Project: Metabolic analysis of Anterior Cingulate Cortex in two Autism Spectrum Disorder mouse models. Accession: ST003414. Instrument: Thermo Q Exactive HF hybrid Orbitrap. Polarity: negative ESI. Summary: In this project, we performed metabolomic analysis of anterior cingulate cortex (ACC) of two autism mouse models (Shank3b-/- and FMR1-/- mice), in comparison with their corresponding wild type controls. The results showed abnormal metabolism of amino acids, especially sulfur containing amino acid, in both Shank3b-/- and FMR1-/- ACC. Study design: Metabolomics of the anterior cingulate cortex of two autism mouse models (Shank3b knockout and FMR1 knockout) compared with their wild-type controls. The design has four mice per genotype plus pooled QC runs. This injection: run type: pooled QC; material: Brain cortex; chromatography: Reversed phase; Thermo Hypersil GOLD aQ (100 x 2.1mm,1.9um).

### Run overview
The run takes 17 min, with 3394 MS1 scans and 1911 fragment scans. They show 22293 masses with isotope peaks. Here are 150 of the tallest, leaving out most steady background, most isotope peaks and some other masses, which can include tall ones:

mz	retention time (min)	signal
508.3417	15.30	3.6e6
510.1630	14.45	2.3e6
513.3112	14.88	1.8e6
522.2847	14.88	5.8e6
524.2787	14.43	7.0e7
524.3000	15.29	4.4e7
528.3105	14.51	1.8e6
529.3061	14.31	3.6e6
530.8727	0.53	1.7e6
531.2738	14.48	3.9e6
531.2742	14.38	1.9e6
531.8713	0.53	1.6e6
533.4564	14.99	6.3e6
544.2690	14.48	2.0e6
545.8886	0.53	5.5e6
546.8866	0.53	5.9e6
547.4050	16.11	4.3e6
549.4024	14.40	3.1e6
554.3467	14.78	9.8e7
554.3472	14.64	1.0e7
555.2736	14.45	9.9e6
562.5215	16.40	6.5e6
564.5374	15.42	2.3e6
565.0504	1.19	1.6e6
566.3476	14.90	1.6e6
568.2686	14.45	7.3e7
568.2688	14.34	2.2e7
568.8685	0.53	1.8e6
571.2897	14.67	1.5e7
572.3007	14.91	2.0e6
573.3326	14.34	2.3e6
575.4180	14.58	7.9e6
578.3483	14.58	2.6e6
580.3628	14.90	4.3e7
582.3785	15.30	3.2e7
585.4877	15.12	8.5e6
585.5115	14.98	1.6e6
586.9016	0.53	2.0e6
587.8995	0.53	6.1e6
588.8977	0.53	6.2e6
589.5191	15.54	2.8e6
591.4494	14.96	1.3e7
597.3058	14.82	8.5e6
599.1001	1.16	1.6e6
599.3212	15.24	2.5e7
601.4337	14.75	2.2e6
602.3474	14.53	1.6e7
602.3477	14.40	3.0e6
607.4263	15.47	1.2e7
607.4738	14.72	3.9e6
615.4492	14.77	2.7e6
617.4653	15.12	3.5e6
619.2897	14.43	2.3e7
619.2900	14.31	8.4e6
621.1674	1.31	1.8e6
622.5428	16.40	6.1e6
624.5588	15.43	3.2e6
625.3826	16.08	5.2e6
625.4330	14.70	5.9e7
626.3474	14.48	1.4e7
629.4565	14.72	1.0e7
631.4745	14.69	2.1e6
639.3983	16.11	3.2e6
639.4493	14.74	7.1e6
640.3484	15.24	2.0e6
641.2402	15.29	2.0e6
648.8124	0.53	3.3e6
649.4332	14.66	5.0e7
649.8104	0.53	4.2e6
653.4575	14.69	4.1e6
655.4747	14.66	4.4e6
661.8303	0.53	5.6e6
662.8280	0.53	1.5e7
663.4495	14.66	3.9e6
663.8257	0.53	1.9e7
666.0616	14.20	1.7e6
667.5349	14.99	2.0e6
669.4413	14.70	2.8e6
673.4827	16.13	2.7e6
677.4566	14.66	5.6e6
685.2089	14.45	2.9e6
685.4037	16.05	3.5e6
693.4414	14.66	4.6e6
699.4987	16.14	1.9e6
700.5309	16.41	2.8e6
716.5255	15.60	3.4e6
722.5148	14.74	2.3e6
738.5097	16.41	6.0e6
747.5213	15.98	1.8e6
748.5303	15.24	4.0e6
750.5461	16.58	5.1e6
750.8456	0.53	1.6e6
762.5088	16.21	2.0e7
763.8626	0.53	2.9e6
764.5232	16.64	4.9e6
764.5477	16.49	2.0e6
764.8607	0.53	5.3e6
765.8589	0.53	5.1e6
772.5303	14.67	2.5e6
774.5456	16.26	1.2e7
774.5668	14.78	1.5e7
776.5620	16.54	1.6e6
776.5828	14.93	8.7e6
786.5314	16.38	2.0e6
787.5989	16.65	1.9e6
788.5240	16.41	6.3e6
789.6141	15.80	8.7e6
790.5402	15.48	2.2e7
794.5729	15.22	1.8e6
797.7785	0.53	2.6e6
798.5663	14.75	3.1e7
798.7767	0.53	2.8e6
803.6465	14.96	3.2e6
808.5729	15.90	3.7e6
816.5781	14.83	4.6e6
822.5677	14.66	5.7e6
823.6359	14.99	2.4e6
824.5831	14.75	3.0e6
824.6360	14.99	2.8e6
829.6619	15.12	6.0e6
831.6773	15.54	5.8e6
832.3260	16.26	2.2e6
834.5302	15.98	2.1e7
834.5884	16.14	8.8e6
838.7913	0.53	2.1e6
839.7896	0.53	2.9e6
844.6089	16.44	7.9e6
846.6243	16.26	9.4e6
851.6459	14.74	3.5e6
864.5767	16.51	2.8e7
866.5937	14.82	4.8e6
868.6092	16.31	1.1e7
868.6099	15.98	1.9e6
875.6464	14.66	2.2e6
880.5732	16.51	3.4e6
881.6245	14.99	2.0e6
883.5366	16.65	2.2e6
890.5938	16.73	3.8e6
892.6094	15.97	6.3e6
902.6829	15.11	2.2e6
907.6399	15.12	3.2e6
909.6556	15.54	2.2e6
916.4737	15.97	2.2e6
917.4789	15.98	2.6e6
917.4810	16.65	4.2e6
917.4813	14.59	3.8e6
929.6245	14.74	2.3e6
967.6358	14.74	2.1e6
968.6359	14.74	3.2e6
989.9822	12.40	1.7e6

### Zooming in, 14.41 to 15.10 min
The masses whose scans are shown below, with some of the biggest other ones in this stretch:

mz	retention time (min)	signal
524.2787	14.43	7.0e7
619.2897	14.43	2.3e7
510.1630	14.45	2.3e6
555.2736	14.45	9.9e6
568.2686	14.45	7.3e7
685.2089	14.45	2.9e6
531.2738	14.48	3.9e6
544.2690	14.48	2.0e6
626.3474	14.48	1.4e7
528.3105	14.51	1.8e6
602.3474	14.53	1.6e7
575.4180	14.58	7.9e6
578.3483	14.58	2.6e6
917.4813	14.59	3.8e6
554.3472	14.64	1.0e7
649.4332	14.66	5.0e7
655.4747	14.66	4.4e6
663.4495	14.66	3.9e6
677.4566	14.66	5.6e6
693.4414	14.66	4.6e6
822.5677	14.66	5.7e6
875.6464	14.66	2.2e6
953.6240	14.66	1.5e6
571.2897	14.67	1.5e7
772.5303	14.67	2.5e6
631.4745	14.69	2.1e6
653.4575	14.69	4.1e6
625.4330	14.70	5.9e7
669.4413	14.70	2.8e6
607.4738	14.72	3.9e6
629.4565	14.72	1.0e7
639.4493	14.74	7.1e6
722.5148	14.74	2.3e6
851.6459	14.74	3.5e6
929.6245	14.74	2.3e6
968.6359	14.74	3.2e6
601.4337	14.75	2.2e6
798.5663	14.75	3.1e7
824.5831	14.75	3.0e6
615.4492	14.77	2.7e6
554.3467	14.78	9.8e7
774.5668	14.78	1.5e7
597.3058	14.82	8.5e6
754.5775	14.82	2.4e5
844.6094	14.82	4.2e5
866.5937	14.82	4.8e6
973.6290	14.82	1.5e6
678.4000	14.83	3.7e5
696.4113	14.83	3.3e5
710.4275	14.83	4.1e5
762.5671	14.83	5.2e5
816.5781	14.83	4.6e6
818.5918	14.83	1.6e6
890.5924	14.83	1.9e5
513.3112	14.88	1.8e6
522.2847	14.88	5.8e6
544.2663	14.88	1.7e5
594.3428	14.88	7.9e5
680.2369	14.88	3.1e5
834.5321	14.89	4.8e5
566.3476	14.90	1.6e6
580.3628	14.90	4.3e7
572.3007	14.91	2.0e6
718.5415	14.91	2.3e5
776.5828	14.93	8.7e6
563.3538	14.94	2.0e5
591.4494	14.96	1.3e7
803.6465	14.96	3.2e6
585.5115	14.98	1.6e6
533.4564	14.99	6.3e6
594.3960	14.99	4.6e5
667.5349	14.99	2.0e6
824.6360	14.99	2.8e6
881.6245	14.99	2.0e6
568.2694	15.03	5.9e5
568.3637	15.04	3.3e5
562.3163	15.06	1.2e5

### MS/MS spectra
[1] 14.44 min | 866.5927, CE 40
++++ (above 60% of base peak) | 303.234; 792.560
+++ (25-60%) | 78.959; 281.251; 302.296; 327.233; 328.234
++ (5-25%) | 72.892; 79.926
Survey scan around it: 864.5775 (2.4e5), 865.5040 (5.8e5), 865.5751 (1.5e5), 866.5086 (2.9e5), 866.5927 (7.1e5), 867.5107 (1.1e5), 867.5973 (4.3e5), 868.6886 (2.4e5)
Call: Fragments are those of a phosphatidylcholine. Mass fits PC 18:1_20:4, C46H82NO8P, as [M+CH3COO]-.
Fragment ions: m/z 78.959 O3P-; m/z 303.234 C20H31O2-; m/z 327.233 C22H31O2-

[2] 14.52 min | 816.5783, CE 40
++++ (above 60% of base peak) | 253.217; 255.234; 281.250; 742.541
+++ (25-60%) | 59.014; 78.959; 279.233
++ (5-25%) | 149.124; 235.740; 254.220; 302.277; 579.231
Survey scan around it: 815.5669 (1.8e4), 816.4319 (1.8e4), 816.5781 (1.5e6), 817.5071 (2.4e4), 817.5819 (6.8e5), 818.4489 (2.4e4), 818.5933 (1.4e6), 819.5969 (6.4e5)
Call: [M+CH3COO]- of PC 34:2, C42H80NO8P (rule-based lipid annotation).
Fragment ions: m/z 59.014 C2H3O2-; m/z 78.959 O3P-; m/z 253.217 C16H29O2-; m/z 255.234 C16H31O2-; m/z 279.233 C18H31O2-; m/z 281.250 C18H33O2-; m/z 742.541 C41H77NO8P- (C3H6O2 lost)

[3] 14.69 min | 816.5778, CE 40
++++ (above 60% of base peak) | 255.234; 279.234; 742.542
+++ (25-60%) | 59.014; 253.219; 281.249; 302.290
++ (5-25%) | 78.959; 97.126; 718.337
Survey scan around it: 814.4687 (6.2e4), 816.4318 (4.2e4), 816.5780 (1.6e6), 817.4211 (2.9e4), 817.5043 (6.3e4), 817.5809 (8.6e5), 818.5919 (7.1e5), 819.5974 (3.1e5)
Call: [M+CH3COO]- of PC 16:0_18:2, C42H80NO8P (rule-based lipid annotation).
Fragment ions: m/z 59.014 C2H3O2-; m/z 78.959 O3P-; m/z 253.219 C16H29O2-; m/z 255.234 C16H31O2-; m/z 279.234 C18H31O2-; m/z 281.249 C18H33O2-; m/z 742.542 C41H77NO8P- (C3H6O2 lost)

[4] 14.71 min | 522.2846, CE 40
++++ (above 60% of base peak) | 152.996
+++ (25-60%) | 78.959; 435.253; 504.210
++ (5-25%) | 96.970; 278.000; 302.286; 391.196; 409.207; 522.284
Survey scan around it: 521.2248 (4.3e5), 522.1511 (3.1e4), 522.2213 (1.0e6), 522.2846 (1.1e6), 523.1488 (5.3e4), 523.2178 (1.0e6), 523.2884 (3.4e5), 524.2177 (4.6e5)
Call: Likely the lipid LPS 18:1 (C24H46NO9P, [M-H]-).
Fragment ions: m/z 78.959 O3P-; m/z 96.970 H2O4P-; m/z 152.996 C3H6O5P-; m/z 302.286 C21H36N-; m/z 435.253 C21H40O7P- (C3H5NO2 lost); m/z 522.284 precursor

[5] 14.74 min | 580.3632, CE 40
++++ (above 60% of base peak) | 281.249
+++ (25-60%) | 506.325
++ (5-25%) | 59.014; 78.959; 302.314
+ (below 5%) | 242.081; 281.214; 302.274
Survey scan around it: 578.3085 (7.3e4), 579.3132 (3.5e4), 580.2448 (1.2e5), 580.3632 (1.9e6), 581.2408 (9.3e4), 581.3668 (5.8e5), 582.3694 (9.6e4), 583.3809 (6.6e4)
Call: The ion is C28H55NO9P-. Class: Glycerophospholipids.
Fragment ions: m/z 59.014 C2H3O2-; m/z 78.959 O3P-; m/z 242.081 C7H17NO6P-; m/z 281.214 C17H29O3-; m/z 281.249 C18H33O2-; m/z 506.325 C25H49NO7P- (C3H6O2 lost)

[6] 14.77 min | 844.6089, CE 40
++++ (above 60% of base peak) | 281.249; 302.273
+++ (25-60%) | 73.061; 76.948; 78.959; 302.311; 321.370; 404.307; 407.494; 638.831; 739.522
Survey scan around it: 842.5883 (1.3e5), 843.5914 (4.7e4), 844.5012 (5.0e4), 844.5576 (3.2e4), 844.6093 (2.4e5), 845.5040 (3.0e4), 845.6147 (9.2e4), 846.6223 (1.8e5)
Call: Ion formula probably C46H87NO10P-.

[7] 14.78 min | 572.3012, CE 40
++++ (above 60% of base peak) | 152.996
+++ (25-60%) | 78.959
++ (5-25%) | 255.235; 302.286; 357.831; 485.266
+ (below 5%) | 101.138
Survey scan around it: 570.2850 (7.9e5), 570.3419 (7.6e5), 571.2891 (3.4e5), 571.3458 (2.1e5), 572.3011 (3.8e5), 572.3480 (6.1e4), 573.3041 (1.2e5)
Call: The ion is C28H47NO9P-.
Fragment ions: m/z 78.959 O3P-; m/z 152.996 C3H6O5P-; m/z 302.286 C21H36N-

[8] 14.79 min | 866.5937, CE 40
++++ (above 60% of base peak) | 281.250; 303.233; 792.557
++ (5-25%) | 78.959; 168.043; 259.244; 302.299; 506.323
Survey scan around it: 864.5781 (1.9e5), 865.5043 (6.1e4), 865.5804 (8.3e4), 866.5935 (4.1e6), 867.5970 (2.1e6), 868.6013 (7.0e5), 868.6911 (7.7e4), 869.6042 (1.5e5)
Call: Lipid: PC 18:1_20:4 (C46H82NO8P, [M+CH3COO]-). Chain lengths come from the fragments; sn-positions and double-bond positions are open.
Fragment ions: m/z 78.959 O3P-; m/z 259.244 C19H31-; m/z 281.250 C18H33O2-; m/z 303.233 C20H31O2-; m/z 792.557 C45H79NO8P- (C3H6O2 lost)

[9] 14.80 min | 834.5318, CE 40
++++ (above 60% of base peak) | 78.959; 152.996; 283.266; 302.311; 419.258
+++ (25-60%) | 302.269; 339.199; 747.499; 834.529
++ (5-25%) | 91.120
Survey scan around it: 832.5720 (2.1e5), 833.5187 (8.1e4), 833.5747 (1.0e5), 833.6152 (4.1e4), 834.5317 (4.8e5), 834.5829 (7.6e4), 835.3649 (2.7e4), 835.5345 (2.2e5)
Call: C46H77NO10P-; most likely C46H78NO10P as [M-H]-. No structure assigned. Class: Glycerophospholipids.
Fragment ions: m/z 78.959 O3P-; m/z 152.996 C3H6O5P-; m/z 283.266 C18H35O2-; m/z 339.199 C25H25N-•; m/z 419.258 C21H40O6P-; m/z 747.499 C43H72O8P- (C3H5NO2 lost); m/z 834.529 precursor

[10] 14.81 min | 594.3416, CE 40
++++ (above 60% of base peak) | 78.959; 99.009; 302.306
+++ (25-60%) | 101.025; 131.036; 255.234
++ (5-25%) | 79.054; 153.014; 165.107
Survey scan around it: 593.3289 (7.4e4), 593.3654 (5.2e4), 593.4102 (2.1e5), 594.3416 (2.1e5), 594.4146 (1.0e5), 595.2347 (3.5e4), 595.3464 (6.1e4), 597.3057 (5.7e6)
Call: Likely the lipid PC 20:1;O2 (C28H54NO10P, [M-H]-).
Fragment ions: m/z 78.959 O3P-; m/z 99.009 C4H3O3-; m/z 101.025 C4H5O3-; m/z 131.036 C5H7O4-; m/z 255.234 C16H31O2-; m/z 302.306 C18H40NO2-

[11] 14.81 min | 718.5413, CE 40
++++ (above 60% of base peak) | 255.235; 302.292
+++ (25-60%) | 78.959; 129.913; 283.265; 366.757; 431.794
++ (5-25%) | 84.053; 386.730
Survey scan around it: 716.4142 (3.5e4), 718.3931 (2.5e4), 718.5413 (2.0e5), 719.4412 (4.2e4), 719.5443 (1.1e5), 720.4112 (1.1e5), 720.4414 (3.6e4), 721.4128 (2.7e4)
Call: C39H77NO8P-; most likely C39H78NO8P as [M-H]-. No structure assigned. Much of the strong signal is not assigned to this ion.

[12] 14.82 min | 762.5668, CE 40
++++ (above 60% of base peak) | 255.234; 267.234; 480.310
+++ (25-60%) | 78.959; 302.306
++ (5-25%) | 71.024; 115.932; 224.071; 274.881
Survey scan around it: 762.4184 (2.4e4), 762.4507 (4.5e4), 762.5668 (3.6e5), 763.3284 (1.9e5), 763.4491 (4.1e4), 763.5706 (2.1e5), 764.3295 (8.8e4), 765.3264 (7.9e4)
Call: C41H81NO9P-; most likely C40H80NO7P as [M+HCOO]-. No structure assigned. Class: Glycerophospholipids.
Fragment ions: m/z 78.959 O3P-; m/z 255.234 C16H31O2-; m/z 267.234 C17H31O2-; m/z 480.310 C23H47NO7P-

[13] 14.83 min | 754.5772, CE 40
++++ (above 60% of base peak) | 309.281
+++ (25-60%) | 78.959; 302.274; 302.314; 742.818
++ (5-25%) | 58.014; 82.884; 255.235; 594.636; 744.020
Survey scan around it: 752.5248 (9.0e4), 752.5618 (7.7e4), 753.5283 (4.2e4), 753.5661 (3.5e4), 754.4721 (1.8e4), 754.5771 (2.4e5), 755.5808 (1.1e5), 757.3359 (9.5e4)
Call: C43H81NO7P-; most likely C43H82NO7P as [M-H]-. No structure assigned.

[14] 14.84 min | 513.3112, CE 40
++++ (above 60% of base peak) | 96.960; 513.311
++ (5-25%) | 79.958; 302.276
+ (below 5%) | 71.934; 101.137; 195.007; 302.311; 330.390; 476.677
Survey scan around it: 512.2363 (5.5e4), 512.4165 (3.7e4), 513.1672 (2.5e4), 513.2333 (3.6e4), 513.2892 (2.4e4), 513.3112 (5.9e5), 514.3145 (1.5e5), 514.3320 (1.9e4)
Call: Ion formula probably C24H49O9S-.
Ranked candidates for C24H50O9S [M-H]-: CCCCCCCCCCCCCCOCCOCCOCCOCCOCCOS(=O)(=O)O: 0.22; CC(C)CCCCCCCCCCCCCCCC(O)C(O)C(O)C(O)C(CO)OS(=O)(=O)O: 0.07; not listed: 0.71
Fragment ions: m/z 96.960 HO4S-; m/z 513.311 precursor

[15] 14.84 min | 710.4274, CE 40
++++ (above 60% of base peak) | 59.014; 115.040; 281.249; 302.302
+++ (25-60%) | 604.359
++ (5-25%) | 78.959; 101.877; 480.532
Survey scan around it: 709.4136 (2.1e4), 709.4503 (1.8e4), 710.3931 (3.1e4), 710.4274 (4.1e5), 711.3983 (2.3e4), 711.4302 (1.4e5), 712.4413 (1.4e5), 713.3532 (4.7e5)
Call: Ion formula probably C34H65NO12P-.
Fragment ions: m/z 59.014 C2H3O2-; m/z 78.959 O3P-; m/z 115.040 C5H7O3-; m/z 281.249 C18H33O2-

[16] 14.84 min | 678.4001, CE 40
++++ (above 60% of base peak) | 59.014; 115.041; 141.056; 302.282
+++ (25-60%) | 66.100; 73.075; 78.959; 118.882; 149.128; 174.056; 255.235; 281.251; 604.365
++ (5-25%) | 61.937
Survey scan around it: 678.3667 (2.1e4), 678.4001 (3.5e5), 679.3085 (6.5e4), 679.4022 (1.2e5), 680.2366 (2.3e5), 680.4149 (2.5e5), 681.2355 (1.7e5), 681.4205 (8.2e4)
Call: Ion formula probably C33H61NO11P-.
Fragment ions: m/z 59.014 C2H3O2-; m/z 78.959 O3P-; m/z 115.041 C5H7O3-; m/z 141.056 C7H9O3-; m/z 174.056 C10H8NO2-; m/z 604.365 C30H55NO9P- (C3H6O2 lost)

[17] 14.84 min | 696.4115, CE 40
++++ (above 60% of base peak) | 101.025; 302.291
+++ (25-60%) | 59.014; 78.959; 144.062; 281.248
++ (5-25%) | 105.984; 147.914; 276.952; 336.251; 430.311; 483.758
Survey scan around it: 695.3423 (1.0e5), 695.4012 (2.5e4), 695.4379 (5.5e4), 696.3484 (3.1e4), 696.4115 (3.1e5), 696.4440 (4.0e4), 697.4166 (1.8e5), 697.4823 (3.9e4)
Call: Ion formula probably C33H63NO12P-. Another ion of the same compound would help confirm this.

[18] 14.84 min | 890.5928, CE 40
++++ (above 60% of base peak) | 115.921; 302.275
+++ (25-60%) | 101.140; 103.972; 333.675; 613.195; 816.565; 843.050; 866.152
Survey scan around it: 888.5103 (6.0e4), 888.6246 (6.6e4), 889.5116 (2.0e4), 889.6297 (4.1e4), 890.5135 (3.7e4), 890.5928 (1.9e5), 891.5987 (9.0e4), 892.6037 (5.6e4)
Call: Ion formula probably C50H85NO10P-. Much of the strong signal is not assigned to this ion.

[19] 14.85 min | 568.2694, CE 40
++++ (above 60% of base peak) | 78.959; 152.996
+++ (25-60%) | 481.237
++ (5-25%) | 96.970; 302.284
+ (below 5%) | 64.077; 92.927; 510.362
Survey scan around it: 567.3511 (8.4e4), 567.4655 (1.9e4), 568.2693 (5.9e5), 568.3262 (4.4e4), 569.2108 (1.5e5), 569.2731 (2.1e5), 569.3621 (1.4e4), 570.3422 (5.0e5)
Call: Likely the lipid LPS 22:6 (C28H44NO9P, [M-H]-).
Fragment ions: m/z 78.959 O3P-; m/z 96.970 H2O4P-; m/z 152.996 C3H6O5P-; m/z 481.237 C25H38O7P- (C3H5NO2 lost)

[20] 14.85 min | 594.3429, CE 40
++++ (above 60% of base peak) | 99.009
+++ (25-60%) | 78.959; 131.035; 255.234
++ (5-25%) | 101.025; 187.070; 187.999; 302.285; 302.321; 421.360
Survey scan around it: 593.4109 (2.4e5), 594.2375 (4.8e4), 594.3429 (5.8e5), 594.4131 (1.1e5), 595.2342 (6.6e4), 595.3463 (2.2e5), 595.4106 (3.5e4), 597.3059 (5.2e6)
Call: Likely the lipid PC 20:1;O2 (C28H54NO10P, [M-H]-).
Fragment ions: m/z 78.959 O3P-; m/z 99.009 C4H3O3-; m/z 101.025 C4H5O3-; m/z 131.035 C5H7O4-; m/z 255.234 C16H31O2-

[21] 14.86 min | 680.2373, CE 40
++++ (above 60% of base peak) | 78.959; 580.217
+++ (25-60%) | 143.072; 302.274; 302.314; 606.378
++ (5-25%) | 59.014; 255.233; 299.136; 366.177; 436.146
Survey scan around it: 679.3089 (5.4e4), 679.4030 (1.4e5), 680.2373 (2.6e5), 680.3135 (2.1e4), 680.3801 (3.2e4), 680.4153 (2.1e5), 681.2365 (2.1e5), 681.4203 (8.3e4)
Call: Unknown. The spectrum may be mixed.

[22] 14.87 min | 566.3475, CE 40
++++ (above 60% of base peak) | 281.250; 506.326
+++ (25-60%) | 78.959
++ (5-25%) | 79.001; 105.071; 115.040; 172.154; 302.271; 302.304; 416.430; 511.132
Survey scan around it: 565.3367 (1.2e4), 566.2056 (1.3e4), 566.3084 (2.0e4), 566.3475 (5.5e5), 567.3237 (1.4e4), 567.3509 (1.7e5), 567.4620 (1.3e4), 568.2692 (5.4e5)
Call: lysophosphatidylcholine; LPC 18:1; C26H52NO7P; [M+HCOO]-.
Fragment ions: m/z 78.959 O3P-; m/z 105.071 C8H9-; m/z 115.040 C5H7O3-; m/z 281.250 C18H33O2-; m/z 302.271 C17H36NO3-; m/z 506.326 C25H49NO7P- (C2H4O2 lost)

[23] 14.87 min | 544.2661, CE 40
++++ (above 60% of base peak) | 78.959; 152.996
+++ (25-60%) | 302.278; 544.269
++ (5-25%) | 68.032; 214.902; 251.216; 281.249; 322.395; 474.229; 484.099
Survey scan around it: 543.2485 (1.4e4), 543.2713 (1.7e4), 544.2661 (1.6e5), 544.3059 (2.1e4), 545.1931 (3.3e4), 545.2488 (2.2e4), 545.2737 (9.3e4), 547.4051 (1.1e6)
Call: Elutes with scan 4, and the two masses fit one molecule, C24H46NO9P, as [M-H]- there and [M+Na-2H]- here. Likely the lipid LPS 18:1 (C24H46NO9P, [M+Na-2H]-). Another ion of the same compound would help confirm this.
Fragment ions: m/z 78.959 O3P-; m/z 281.249 C18H33O2-; m/z 474.229 C22H37NO8P-; m/z 544.269 precursor

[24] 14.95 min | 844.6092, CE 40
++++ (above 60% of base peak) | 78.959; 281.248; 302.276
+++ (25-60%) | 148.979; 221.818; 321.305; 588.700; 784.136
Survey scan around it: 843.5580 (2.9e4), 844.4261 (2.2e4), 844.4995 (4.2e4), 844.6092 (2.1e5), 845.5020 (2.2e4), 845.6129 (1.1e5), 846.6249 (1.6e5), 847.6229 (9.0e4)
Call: Ion formula probably C46H87NO10P-. Class: Glycerophospholipids.
Fragment ions: m/z 78.959 O3P-; m/z 281.248 C18H33O2-

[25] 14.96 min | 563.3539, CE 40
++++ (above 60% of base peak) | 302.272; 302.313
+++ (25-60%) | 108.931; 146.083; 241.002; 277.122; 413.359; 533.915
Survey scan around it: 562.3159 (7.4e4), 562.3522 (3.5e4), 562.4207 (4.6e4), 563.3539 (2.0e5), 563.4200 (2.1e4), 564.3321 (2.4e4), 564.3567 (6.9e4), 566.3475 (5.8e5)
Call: Ion formula probably C31H51N2O5S-.

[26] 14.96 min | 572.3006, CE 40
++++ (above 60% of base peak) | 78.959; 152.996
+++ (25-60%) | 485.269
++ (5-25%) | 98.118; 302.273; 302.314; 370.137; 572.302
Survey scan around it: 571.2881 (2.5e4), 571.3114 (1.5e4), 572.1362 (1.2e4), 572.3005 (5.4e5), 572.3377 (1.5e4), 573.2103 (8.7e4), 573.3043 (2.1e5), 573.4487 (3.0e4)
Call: Tentatively the lipid LPS 22:4 (C28H48NO9P, [M-H]-).
Fragment ions: m/z 78.959 O3P-; m/z 152.996 C3H6O5P-; m/z 485.269 C25H42O7P- (C3H5NO2 lost); m/z 572.302 precursor

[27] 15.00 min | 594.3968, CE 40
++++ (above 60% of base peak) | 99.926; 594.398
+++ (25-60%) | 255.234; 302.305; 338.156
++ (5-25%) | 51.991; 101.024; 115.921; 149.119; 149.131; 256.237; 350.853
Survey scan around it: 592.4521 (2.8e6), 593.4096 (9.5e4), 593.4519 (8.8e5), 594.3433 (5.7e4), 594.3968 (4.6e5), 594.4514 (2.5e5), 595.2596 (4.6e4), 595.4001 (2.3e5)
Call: Unassigned.

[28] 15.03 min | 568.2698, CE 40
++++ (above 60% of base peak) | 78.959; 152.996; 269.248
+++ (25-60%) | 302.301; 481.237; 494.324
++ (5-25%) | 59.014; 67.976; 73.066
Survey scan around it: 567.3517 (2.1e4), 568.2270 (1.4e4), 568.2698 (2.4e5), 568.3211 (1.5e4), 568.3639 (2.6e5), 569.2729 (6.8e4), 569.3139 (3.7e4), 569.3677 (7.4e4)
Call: Tentatively the lipid LPS 22:6 (C28H44NO9P, [M-H]-). The spectrum may be mixed.
Fragment ions: m/z 59.014 C2H3O2-; m/z 73.066 C4H9O-; m/z 78.959 O3P-; m/z 152.996 C3H6O5P-; m/z 481.237 C25H38O7P- (C3H5NO2 lost)

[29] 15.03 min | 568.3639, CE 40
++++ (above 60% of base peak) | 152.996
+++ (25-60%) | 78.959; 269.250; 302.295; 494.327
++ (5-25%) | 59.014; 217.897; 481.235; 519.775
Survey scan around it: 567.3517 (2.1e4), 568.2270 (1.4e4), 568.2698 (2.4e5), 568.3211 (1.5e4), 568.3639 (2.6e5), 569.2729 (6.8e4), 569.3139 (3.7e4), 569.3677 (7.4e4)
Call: Ion formula probably C27H55NO9P-. The spectrum may be mixed.
Fragment ions: m/z 59.014 C2H3O2-; m/z 78.959 O3P-; m/z 152.996 C3H6O5P-; m/z 269.250 C17H33O2-; m/z 494.327 C24H49NO7P- (C3H6O2 lost)

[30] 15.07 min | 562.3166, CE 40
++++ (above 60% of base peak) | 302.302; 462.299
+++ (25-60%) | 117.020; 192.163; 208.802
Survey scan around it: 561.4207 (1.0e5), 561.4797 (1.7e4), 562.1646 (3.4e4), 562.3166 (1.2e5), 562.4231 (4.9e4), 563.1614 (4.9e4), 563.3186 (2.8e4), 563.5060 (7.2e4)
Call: Ion formula probably C27H49NO9P-. Another ion of the same compound would help confirm this.

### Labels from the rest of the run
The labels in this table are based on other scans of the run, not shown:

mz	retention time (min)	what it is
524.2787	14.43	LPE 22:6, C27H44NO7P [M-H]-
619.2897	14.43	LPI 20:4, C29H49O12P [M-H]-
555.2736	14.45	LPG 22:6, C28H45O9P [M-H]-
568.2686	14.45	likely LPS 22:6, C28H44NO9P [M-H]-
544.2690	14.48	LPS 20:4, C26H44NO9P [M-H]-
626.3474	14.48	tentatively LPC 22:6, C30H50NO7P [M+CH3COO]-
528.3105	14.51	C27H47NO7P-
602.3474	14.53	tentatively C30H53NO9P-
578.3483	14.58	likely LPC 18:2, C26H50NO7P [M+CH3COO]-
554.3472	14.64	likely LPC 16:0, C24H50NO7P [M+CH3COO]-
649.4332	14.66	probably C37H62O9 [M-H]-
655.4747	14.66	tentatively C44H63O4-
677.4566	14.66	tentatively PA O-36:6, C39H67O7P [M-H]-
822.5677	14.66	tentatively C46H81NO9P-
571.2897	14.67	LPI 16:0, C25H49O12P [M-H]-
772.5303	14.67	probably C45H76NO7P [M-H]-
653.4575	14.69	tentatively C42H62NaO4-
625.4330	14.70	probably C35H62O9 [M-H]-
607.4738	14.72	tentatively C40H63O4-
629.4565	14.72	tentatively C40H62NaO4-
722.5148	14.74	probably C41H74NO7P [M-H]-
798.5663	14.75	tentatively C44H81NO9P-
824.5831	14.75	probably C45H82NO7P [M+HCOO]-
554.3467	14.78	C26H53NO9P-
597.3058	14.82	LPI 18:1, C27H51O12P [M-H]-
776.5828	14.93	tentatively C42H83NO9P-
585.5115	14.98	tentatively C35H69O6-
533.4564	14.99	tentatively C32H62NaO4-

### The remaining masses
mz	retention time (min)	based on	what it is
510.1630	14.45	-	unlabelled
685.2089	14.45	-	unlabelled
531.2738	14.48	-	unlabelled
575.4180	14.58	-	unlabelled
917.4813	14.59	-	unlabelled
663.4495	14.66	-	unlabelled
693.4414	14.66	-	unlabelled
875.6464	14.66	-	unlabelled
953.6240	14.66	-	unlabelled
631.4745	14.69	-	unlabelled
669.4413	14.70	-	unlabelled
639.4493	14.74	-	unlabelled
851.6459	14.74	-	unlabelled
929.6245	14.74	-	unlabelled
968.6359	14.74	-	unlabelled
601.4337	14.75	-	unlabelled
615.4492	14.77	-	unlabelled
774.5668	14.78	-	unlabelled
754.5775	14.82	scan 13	probably C43H82NO7P [M-H]-
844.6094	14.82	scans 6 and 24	tentatively C46H87NO10P-
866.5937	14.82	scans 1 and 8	PC 18:1_20:4, C46H82NO8P [M+CH3COO]-
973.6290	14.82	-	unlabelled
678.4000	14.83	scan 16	tentatively C33H61NO11P-
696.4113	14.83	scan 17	tentatively C33H63NO12P-
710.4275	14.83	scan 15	tentatively C34H65NO12P-
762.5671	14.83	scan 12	probably C40H80NO7P [M+HCOO]-
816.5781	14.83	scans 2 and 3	PC 34:2, C42H80NO8P [M+CH3COO]-
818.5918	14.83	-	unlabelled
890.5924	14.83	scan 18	tentatively C50H85NO10P- (the spectrum may be mixed)
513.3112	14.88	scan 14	tentatively C24H49O9S-
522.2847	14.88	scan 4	likely LPS 18:1, C24H46NO9P [M-H]-
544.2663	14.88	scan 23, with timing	probably [M+Na-2H]- of the molecule that gives 522.2847 (likely LPS 18:1)
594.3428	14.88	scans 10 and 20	likely PC 20:1;O2, C28H54NO10P [M-H]-
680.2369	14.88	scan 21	unlabelled
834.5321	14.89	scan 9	probably C46H78NO10P [M-H]-
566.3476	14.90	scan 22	LPC 18:1, C26H52NO7P [M+HCOO]-
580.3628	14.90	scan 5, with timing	probably [M+CH3COO]- of the molecule that gives 566.3476 (LPC 18:1)
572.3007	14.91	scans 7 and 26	tentatively LPS 22:4, C28H48NO9P [M-H]-
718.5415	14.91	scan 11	probably C39H78NO8P [M-H]- (the spectrum may be mixed)
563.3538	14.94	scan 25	tentatively C31H51N2O5S-
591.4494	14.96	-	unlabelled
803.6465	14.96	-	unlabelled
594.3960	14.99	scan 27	unlabelled
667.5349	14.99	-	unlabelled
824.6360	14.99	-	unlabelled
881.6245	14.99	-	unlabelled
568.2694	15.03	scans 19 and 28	likely LPS 22:6, C28H44NO9P [M-H]-
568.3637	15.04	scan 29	tentatively C27H55NO9P- (the spectrum may be mixed)
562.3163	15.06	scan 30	tentatively C27H49NO9P-

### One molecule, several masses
- At 14.88 min, 2 masses probably come from one molecule, likely LPS 18:1 (C24H46NO9P): 522.2847 [M-H]- and 544.2663 [M+Na-2H]-.
- At 14.90 min, 2 masses probably come from one molecule, LPC 18:1 (C26H52NO7P): 566.3476 [M+HCOO]- and 580.3628 [M+CH3COO]-.